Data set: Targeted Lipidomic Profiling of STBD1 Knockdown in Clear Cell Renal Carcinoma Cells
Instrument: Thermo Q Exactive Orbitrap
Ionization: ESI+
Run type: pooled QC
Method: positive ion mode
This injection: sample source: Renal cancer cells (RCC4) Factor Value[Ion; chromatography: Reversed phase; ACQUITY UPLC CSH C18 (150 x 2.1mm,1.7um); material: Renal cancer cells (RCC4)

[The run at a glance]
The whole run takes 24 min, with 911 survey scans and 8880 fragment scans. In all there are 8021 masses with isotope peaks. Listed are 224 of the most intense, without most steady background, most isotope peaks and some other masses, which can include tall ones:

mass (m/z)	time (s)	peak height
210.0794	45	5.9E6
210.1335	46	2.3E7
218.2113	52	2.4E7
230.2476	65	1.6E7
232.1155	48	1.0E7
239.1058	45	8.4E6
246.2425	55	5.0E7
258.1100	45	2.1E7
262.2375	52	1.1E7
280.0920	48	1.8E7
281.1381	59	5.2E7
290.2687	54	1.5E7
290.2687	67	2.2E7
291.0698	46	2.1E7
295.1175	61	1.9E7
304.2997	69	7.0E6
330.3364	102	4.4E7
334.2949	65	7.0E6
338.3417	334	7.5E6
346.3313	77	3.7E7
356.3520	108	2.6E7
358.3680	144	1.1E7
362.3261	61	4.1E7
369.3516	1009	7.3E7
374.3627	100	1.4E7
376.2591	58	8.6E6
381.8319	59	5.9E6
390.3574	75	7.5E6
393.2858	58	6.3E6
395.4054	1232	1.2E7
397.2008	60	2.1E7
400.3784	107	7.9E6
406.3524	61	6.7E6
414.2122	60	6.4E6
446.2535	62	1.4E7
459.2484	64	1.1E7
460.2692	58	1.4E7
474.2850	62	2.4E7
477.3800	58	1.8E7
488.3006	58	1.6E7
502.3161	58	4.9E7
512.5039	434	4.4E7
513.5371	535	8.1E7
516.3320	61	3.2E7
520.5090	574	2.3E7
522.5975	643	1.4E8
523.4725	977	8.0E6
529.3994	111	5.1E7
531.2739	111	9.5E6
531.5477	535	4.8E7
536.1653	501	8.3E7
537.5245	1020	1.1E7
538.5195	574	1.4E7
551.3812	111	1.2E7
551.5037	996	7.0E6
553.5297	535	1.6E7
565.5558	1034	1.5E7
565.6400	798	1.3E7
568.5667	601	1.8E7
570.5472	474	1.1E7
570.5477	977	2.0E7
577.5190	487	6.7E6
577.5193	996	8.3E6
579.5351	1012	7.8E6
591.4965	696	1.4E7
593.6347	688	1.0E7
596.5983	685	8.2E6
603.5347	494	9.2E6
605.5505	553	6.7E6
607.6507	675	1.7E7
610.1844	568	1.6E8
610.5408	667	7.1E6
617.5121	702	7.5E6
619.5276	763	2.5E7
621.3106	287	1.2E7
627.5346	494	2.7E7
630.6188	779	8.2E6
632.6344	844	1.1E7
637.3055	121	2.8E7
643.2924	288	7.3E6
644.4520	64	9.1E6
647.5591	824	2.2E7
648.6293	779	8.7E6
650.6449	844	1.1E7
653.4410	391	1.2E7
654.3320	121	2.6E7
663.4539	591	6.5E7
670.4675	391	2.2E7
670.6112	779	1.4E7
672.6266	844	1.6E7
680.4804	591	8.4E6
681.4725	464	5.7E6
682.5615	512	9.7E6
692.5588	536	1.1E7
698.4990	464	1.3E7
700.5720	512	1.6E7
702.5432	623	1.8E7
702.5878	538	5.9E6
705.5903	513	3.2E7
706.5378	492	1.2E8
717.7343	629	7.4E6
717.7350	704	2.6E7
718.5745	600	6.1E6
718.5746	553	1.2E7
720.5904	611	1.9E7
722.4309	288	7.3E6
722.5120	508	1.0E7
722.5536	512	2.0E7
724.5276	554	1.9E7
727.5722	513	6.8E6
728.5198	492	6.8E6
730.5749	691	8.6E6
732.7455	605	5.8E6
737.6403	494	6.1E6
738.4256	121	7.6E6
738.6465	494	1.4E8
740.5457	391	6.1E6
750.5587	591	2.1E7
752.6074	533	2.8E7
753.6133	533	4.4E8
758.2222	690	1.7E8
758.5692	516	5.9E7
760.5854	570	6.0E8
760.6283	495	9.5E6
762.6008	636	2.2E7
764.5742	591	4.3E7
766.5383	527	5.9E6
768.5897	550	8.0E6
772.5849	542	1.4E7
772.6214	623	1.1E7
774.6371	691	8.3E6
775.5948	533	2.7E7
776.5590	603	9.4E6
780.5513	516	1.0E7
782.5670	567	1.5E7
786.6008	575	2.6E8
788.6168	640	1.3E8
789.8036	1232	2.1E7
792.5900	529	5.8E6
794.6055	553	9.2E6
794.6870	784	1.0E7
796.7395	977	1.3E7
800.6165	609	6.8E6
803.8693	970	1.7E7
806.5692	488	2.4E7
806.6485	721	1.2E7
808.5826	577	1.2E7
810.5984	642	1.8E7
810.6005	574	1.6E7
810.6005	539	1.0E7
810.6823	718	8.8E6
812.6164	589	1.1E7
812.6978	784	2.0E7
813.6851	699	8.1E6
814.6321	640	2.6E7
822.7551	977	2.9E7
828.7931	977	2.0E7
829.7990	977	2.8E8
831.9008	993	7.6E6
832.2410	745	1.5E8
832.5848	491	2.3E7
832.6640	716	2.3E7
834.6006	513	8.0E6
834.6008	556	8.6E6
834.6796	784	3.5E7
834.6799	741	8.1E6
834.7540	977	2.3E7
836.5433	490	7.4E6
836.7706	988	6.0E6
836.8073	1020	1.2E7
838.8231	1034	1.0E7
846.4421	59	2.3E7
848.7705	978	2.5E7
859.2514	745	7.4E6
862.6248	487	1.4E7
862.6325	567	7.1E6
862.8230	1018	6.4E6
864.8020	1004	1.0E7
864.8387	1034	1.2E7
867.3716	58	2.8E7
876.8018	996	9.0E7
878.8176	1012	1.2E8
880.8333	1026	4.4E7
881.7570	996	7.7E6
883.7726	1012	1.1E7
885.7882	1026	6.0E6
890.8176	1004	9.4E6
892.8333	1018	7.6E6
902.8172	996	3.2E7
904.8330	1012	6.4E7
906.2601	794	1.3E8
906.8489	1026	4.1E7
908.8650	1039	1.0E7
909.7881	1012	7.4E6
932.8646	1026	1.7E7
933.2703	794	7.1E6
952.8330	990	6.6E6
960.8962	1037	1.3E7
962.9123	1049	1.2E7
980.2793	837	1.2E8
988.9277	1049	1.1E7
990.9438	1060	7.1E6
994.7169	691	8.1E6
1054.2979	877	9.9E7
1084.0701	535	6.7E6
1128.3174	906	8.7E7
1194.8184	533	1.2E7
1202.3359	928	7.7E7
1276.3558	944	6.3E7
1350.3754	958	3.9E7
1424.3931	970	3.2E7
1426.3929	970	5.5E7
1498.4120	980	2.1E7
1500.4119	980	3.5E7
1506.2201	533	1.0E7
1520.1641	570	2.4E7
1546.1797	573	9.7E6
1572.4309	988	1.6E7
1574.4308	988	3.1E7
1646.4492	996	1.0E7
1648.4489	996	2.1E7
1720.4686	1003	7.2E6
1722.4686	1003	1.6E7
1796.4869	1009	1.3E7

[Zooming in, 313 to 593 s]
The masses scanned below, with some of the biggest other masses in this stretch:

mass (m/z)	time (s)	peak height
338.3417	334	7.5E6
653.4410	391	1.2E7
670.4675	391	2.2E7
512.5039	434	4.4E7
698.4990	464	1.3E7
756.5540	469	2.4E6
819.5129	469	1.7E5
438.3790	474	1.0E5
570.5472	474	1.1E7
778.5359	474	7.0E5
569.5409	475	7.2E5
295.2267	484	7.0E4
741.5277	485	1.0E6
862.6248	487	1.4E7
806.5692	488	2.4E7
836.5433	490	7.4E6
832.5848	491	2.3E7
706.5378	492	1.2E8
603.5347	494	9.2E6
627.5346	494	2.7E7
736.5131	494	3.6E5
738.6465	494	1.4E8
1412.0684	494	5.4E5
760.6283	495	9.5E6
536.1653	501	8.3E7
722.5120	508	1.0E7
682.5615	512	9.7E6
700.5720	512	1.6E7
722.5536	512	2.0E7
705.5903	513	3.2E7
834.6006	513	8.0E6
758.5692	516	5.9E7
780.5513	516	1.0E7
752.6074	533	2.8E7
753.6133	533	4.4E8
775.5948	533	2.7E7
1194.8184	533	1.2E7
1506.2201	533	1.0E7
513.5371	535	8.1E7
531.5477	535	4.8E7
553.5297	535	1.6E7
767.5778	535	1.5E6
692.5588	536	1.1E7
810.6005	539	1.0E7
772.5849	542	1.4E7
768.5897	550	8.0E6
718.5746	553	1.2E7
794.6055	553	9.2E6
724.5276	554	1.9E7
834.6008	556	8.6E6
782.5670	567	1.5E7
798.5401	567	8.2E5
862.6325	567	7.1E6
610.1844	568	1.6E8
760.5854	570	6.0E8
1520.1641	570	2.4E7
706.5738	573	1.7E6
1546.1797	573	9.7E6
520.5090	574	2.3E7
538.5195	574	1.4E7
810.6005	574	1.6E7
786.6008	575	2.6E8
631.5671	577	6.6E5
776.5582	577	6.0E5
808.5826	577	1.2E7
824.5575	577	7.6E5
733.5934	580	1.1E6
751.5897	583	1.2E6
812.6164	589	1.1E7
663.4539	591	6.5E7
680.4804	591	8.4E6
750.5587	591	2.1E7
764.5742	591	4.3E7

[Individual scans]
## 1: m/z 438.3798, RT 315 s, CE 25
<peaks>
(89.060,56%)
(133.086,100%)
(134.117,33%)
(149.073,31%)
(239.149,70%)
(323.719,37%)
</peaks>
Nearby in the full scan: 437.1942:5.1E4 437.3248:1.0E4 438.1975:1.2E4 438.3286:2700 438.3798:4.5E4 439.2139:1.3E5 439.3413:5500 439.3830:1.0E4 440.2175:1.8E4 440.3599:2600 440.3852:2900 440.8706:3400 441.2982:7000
The ion is C23H52NO6+. Estimated probability 0.97.
Peak assignments:
  239.149 C10H23O6+

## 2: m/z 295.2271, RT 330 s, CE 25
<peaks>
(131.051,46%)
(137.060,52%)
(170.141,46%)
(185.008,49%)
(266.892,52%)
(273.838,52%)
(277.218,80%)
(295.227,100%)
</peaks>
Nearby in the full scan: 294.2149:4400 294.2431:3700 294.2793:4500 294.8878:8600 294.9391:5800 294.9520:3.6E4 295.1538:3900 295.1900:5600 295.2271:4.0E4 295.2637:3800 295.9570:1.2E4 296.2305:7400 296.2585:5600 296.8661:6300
Best ion formula, uncertain: C18H31O3+. The spectrum may be mixed.

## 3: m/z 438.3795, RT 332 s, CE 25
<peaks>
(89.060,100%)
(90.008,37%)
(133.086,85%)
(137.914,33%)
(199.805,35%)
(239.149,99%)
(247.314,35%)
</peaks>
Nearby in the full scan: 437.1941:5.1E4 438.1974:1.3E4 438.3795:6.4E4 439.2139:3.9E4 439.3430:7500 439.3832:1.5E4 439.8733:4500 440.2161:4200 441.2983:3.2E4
Likely formula C23H48O6 ([M+NH4]+, ion C23H52NO6+). Estimated probability 0.89.
Peak assignments:
  239.149 C10H23O6+
Possible structures for C23H48O6 [M+NH4]+ (probability):
  2-[2-[2-[2-(2-tridecoxyethoxy)ethoxy]ethoxy]ethoxy]ethanol, CCCCCCCCCCCCCOCCOCCOCCOCCOCCO (0.15)
  CCCCCCCCCCCC(C)OCCOCCOCCOCCOCCO (in silico) (0.05)
  other (0.80)

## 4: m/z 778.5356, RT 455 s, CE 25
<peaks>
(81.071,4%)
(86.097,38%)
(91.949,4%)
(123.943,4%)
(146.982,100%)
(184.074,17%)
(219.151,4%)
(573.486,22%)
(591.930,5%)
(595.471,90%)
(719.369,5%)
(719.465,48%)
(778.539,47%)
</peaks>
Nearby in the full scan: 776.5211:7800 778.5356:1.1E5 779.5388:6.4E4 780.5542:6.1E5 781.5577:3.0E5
Best ion formula, uncertain: C42H78NNaO8P+. Estimated probability 0.51.
Peak assignments:
  81.071 C6H9+
  86.097 C5H12N+
  146.982 C2H5NaO4P+
  573.486 C35H66NaO4+
  719.465 C39H69NaO8P+ (C3H9N lost)
  778.539 C42H78NNaO8P+ (precursor)

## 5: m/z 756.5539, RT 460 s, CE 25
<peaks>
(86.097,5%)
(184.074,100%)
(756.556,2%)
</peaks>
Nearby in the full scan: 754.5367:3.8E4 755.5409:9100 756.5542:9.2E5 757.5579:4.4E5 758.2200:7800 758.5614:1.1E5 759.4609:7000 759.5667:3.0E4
Likely formula C42H78NO8P ([M+H]+, ion C42H79NO8P+). Estimated probability 0.93.
Peak assignments:
  86.097 C5H12N+
  184.074 C5H15NO4P+
  756.556 C42H79NO8P+ (precursor)

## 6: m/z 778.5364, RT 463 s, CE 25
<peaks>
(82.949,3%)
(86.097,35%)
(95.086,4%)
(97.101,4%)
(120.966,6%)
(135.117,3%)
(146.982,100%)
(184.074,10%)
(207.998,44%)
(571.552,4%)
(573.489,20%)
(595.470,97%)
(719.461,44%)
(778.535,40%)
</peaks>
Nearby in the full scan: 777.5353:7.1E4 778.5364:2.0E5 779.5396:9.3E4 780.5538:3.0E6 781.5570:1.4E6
Best ion formula, uncertain: C42H78NNaO8P+.

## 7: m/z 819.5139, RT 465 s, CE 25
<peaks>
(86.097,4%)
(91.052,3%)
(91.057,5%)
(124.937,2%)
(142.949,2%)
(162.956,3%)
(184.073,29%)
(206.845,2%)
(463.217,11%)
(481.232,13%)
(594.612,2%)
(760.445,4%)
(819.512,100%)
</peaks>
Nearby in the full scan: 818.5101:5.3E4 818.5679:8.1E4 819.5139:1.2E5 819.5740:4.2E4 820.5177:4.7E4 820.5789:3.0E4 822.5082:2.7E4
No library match. Formula: undetermined. Losses from the precursor: C3H9N to 760.445. By mass alone: 86.097 C5H12N+.

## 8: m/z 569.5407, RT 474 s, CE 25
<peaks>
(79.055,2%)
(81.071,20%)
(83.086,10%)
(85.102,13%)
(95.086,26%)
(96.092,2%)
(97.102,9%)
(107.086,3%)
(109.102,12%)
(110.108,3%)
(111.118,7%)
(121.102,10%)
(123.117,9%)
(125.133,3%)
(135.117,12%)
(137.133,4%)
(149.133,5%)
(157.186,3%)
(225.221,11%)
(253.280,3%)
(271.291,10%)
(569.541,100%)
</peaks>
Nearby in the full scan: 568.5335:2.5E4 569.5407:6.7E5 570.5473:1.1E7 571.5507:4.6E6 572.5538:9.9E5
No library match. Formula: undetermined. By mass alone: 149.133 C11H17+, 137.133 C10H17+, 135.117 C10H15+, 125.133 C9H17+, 123.117 C9H15+, 121.102 C9H13+, 111.118 C8H15+, 109.102 C8H13+, 107.086 C8H11+, 97.102 C7H13+, 95.086 C7H11+, 85.102 C6H13+, 83.086 C6H11+, 81.071 C6H9+, 79.055 C6H7+.

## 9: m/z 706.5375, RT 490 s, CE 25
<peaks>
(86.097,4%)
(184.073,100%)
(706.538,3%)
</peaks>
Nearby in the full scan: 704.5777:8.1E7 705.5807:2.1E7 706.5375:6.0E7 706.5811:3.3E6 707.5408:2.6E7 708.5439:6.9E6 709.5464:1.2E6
[M+H]+ of PC 30:0, C38H76NO8P. Estimated probability 0.93.
Peak assignments:
  86.097 C5H12N+
  184.073 C5H15NO4P+
  706.538 C38H77NO8P+ (precursor)

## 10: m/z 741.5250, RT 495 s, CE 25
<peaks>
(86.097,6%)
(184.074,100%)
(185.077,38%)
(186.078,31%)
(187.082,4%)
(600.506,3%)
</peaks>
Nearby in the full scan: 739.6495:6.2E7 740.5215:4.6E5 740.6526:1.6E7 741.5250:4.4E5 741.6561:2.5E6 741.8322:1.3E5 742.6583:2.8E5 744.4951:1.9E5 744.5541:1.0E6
Best ion formula, uncertain: C41H75NO8P+. The spectrum may be mixed.

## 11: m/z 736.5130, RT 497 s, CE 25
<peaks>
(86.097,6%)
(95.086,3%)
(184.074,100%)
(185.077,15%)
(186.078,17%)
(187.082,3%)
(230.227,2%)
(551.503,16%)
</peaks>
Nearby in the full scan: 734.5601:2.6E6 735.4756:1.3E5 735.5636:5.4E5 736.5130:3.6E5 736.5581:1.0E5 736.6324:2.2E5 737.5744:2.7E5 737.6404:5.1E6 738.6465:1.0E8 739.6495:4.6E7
Tentatively the lipid PC 30:1;O2 (C38H74NO10P, [M+H]+). Estimated probability 0.85.
Peak assignments:
  86.097 C5H12N+
  184.074 C5H15NO4P+

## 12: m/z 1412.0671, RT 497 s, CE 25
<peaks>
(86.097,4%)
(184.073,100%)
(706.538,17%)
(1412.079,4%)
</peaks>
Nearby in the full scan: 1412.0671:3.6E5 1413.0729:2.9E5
Appears at about the same time as scan 9, and the two masses fit one molecule, C38H76NO8P, as [M+H]+ there and [2M+H]+ here. So this ion is probably C76H153N2O16P2+.
Peak assignments:
  86.097 C5H12N+
  184.073 C5H15NO4P+
  1412.079 C76H153N2O16P2+ (precursor)

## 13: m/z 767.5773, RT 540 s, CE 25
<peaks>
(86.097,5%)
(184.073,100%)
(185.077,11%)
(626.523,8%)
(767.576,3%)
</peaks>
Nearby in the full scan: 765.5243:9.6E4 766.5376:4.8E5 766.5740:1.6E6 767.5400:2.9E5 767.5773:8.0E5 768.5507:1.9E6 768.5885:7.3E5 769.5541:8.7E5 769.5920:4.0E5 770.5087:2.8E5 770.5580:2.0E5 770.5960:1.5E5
The ion is C44H81NO7P+. The selected precursor is its M+1 isotope peak. Estimated probability 0.98.

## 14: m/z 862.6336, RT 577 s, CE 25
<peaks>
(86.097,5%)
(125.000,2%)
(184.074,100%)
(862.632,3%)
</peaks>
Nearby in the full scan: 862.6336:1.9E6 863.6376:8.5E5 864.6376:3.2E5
Likely formula C50H88NO8P ([M+H]+, ion C50H89NO8P+). Estimated probability 0.93.
Peak assignments:
  86.097 C5H12N+
  184.074 C5H15NO4P+
  862.632 C50H89NO8P+ (precursor)

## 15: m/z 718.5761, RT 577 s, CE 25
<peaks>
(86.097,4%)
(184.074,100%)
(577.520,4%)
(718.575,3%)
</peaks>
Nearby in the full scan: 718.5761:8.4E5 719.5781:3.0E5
Likely formula C40H80NO7P ([M+H]+, ion C40H81NO7P+). Estimated probability 0.96.
Peak assignments:
  184.074 C5H15NO4P+
  718.575 C40H81NO7P+ (precursor)

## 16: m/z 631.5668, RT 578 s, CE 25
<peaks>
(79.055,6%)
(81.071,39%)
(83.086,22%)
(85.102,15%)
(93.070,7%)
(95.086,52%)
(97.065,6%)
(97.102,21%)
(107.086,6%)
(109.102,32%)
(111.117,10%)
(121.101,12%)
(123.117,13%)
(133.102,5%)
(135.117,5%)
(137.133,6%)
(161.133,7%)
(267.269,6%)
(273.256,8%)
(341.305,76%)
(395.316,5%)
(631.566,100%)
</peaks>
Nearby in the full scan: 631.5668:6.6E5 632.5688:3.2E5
The ion is C41H75O4+. Estimated probability 1.00.
Peak assignments:
  79.055 C6H7+
  81.071 C6H9+
  83.086 C6H11+
  85.102 C6H13+
  93.070 C7H9+
  95.086 C7H11+
  97.065 C6H9O+
  97.102 C7H13+
  107.086 C8H11+
  109.102 C8H13+
  111.117 C8H15+
  121.101 C9H13+
  123.117 C9H15+
  133.102 C10H13+
  135.117 C10H15+
  137.133 C10H17+
  161.133 C12H17+
  267.269 C18H35O+
  631.566 C41H75O4+ (precursor)

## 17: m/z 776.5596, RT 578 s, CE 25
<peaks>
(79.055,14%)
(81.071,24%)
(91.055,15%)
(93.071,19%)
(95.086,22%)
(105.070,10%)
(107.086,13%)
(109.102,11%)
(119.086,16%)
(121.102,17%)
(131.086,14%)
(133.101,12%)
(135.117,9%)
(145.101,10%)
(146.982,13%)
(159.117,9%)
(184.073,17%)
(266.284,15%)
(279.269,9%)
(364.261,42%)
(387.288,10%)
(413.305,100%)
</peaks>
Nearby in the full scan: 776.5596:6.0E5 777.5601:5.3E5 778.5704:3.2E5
The ion is C45H79NO7P+. Estimated probability 0.99.
Peak assignments:
  79.055 C6H7+
  81.071 C6H9+
  91.055 C7H7+
  93.071 C7H9+
  95.086 C7H11+
  105.070 C8H9+
  107.086 C8H11+
  109.102 C8H13+
  119.086 C9H11+
  121.102 C9H13+
  131.086 C10H11+
  133.101 C10H13+
  135.117 C10H15+
  145.101 C11H13+
  159.117 C12H15+
  279.269 C19H35O+
  413.305 C20H46O6P+

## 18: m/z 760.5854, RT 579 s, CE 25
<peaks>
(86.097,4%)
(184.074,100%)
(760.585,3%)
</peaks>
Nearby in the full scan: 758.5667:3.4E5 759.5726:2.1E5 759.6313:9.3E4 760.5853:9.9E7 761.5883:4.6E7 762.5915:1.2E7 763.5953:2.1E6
Likely formula C42H82NO8P ([M+H]+, ion C42H83NO8P+). Estimated probability 0.94. Class: Glycerophospholipids.
Peak assignments:
  86.097 C5H12N+
  184.074 C5H15NO4P+
  760.585 C42H83NO8P+ (precursor)

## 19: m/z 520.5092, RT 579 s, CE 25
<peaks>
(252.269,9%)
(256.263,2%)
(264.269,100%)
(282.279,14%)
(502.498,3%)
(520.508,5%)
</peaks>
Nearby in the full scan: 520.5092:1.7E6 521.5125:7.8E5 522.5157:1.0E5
Cer 18:1;O2/16:0, C34H67NO3, [M+H-H2O]+; ceramide by its class-specific fragments.

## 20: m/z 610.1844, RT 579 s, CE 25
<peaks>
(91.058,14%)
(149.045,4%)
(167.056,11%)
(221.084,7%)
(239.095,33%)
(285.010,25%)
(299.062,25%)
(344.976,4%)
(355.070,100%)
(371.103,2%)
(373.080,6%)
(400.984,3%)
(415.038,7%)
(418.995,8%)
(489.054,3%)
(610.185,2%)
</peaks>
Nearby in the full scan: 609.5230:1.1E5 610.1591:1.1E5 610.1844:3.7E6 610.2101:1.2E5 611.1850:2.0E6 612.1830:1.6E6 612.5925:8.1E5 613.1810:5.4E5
Reads as siloxane background ion. Estimated probability 0.95.

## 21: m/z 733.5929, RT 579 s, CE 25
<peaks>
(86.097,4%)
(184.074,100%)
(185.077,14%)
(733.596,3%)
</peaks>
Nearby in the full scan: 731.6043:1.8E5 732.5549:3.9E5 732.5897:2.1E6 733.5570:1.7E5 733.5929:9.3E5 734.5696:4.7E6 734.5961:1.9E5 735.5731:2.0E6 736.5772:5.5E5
[M+H]+ of PC O-33:1, C41H82NO7P. The selected precursor is its M+1 isotope peak. Estimated probability 0.90.

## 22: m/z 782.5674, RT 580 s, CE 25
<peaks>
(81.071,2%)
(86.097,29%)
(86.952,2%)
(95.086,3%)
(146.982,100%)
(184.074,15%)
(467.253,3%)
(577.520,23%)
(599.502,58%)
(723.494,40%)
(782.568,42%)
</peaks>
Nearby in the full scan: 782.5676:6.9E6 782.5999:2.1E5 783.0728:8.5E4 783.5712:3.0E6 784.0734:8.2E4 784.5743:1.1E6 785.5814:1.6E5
Comes out with scan 18, and together they fit one molecule, C42H82NO8P, as [M+H]+ there and [M+Na]+ here. So this ion is probably C42H82NNaO8P+.
Peak assignments:
  86.097 C5H12N+
  146.982 C2H5NaO4P+
  577.520 C35H70NaO4+
  782.568 C42H82NNaO8P+ (precursor)

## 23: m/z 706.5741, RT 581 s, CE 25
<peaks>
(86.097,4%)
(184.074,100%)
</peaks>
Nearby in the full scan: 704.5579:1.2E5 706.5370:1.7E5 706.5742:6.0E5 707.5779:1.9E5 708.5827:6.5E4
Likely formula C39H80NO7P ([M+H]+, ion C39H81NO7P+). Estimated probability 0.89. Class: Glycerophospholipids.
Peak assignments:
  184.074 C5H15NO4P+

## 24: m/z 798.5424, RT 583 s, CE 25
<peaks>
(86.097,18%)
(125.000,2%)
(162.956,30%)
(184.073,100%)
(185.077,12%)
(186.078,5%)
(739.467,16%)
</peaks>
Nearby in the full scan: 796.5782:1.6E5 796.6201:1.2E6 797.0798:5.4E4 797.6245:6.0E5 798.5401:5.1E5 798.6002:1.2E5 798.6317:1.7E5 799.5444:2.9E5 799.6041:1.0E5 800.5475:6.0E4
Appears at about the same time as scan 18, and the two masses fit one molecule, C42H82NO8P, as [M+H]+ there and [M+K]+ here. The ion is then C42H82KNO8P+.
Peak assignments:
  86.097 C5H12N+
  162.956 C2H5KO4P+

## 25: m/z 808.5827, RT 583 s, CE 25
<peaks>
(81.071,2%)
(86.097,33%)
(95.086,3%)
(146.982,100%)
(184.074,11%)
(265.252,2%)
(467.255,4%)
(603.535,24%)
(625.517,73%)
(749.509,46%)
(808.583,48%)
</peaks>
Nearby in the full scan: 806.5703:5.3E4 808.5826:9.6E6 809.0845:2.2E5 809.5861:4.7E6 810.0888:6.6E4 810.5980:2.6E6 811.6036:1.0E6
Likely formula C44H84NO8P ([M+Na]+, ion C44H84NNaO8P+). Estimated probability 0.72. Class: Glycerophospholipids.
Peak assignments:
  86.097 C5H12N+
  146.982 C2H5NaO4P+
  467.255 C23H41NaO6P+
  603.535 C37H72NaO4+
  808.583 C44H84NNaO8P+ (precursor)

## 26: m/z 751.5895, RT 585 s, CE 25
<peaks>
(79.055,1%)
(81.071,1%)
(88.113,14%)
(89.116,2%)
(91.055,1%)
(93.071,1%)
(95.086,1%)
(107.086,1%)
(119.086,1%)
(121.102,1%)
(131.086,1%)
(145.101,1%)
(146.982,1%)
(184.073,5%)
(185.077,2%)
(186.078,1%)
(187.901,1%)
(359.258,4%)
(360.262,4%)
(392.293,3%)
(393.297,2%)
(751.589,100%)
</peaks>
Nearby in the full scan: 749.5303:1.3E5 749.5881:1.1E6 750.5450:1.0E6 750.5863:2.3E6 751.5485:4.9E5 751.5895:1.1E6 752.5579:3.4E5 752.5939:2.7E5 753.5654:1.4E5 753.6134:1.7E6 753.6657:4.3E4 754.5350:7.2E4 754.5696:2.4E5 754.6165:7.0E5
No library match. Formula: undetermined. By mass alone: 145.101 C11H13+, 131.086 C10H11+, 121.102 C9H13+, 119.086 C9H11+, 107.086 C8H11+, 95.086 C7H11+, 93.071 C7H9+, 91.055 C7H7+, 88.113 C5H14N+, 81.071 C6H9+, 79.055 C6H7+.

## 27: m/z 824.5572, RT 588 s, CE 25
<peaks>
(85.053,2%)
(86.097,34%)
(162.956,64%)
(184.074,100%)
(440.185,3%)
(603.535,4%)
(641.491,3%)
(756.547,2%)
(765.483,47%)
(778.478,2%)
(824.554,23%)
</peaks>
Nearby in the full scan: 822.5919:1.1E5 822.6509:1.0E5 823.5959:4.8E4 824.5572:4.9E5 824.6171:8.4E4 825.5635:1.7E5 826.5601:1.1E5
Appears at about the same time as scan 25, and together they fit one molecule, C44H84NO8P, as [M+Na]+ there and [M+K]+ here. Probably PC 36:2, C44H84NO8P, as [M+K]+. This ion alone may not settle the call. Estimated probability 0.89.
Peak assignments:
  86.097 C5H12N+
  162.956 C2H5KO4P+
  824.554 C44H84KNO8P+ (precursor)

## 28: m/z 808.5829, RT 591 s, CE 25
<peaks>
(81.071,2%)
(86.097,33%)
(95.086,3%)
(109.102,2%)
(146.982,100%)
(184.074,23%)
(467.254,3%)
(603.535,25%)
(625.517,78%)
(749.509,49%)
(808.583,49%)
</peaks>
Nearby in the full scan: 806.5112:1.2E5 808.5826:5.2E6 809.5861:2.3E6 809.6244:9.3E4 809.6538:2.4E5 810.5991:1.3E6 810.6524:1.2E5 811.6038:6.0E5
Comes out with scan 27, and the two masses fit one molecule, C44H84NO8P, as [M+K]+ there and [M+Na]+ here. The ion is then C44H84NNaO8P+.
Peak assignments:
  86.097 C5H12N+
  146.982 C2H5NaO4P+
  603.535 C37H72NaO4+
  808.583 C44H84NNaO8P+ (precursor)

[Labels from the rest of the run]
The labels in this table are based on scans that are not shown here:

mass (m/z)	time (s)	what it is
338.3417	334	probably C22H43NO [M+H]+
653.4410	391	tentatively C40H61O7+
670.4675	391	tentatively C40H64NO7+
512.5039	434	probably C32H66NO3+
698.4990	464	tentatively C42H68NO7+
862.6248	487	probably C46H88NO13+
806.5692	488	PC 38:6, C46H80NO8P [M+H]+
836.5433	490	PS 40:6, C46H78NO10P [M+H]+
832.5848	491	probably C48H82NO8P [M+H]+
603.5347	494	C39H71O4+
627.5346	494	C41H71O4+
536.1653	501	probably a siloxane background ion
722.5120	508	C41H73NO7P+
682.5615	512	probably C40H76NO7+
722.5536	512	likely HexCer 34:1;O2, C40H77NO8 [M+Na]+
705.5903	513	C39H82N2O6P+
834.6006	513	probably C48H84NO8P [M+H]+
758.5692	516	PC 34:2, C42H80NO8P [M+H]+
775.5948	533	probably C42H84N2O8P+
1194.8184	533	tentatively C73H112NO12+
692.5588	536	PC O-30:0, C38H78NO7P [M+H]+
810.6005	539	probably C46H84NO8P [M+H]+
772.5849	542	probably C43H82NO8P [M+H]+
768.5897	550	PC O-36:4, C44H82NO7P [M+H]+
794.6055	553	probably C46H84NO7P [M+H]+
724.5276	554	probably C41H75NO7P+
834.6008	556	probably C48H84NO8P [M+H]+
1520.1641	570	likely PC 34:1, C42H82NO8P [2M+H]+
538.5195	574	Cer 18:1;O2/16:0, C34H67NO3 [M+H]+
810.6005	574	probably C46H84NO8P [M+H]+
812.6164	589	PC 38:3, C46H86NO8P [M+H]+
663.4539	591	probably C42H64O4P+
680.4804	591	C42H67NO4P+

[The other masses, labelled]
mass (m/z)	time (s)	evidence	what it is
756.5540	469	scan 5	probably C42H78NO8P [M+H]+
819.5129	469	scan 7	unknown
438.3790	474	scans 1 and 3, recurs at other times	probably C23H48O6 [M+NH4]+ (perhaps background, or a peak's tail)
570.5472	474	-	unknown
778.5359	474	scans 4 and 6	tentatively C42H78NNaO8P+
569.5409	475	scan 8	unknown
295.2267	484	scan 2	tentatively C18H31O3+ (the spectrum may be mixed)
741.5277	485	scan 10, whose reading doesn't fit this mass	unknown
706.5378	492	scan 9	PC 30:0, C38H76NO8P [M+H]+
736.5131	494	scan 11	tentatively PC 30:1;O2, C38H74NO10P [M+H]+
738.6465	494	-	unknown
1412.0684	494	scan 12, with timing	probably [2M+H]+ of the molecule that gives 706.5378 (PC 30:0)
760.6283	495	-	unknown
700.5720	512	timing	probably [M+H]+ of the molecule that gives 722.5536 (likely HexCer 34:1;O2)
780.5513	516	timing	probably [M+Na]+ of the molecule that gives 758.5692 (PC 34:2)
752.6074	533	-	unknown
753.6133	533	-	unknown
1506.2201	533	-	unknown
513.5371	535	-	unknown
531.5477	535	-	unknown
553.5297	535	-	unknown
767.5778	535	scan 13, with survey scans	probably an isotope peak of 766.5742
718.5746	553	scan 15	probably C40H80NO7P [M+H]+
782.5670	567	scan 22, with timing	probably [M+Na]+ of the molecule that gives 798.5401 (C42H82NO8P)
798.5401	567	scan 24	probably C42H82NO8P [M+K]+
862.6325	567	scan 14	probably C50H88NO8P [M+H]+
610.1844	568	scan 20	probably a siloxane background ion
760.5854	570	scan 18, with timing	probably [M+H]+ of the molecule that gives 1520.1641 (likely PC 34:1)
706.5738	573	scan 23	probably C39H80NO7P [M+H]+
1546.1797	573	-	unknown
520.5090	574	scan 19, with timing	probably [M+H-H2O]+ of the molecule that gives 538.5195 (Cer 18:1;O2/16:0)
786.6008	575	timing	probably [M+H]+ of the molecule that gives 824.5575 (likely PC 36:2)
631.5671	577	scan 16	C41H75O4+
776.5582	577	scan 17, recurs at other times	C45H79NO7P+ (perhaps background, or a peak's tail)
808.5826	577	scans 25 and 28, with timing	probably [M+Na]+ of the molecule that gives 824.5575 (likely PC 36:2)
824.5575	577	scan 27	likely PC 36:2, C44H84NO8P [M+K]+
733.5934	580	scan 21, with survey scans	probably an isotope peak of 732.5901
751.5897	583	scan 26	unknown
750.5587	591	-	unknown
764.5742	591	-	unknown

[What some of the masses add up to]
- At 492 s, 2 masses probably come from one molecule, PC 30:0 (C38H76NO8P): 706.5378 [M+H]+ and 1412.0684 [2M+H]+.
- At 512 s, 2 masses probably come from one molecule, likely HexCer 34:1;O2 (C40H77NO8): 722.5536 [M+Na]+ and 700.5720 [M+H]+.
- At 516 s, 2 masses probably come from one molecule, PC 34:2 (C42H80NO8P): 758.5692 [M+H]+ and 780.5513 [M+Na]+.
- At 567 s, 2 masses probably come from one molecule, C42H82NO8P: 798.5401 [M+K]+ and 782.5670 [M+Na]+.
- At 570 s, 2 masses probably come from one molecule, likely PC 34:1 (C42H82NO8P): 1520.1641 [2M+H]+ and 760.5854 [M+H]+.
- At 574 s, 2 masses probably come from one molecule, Cer 18:1;O2/16:0 (C34H67NO3): 538.5195 [M+H]+ and 520.5090 [M+H-H2O]+.
- At 577 s, 3 masses probably come from one molecule, likely PC 36:2 (C44H84NO8P): 824.5575 [M+K]+, 786.6008 [M+H]+ and 808.5826 [M+Na]+.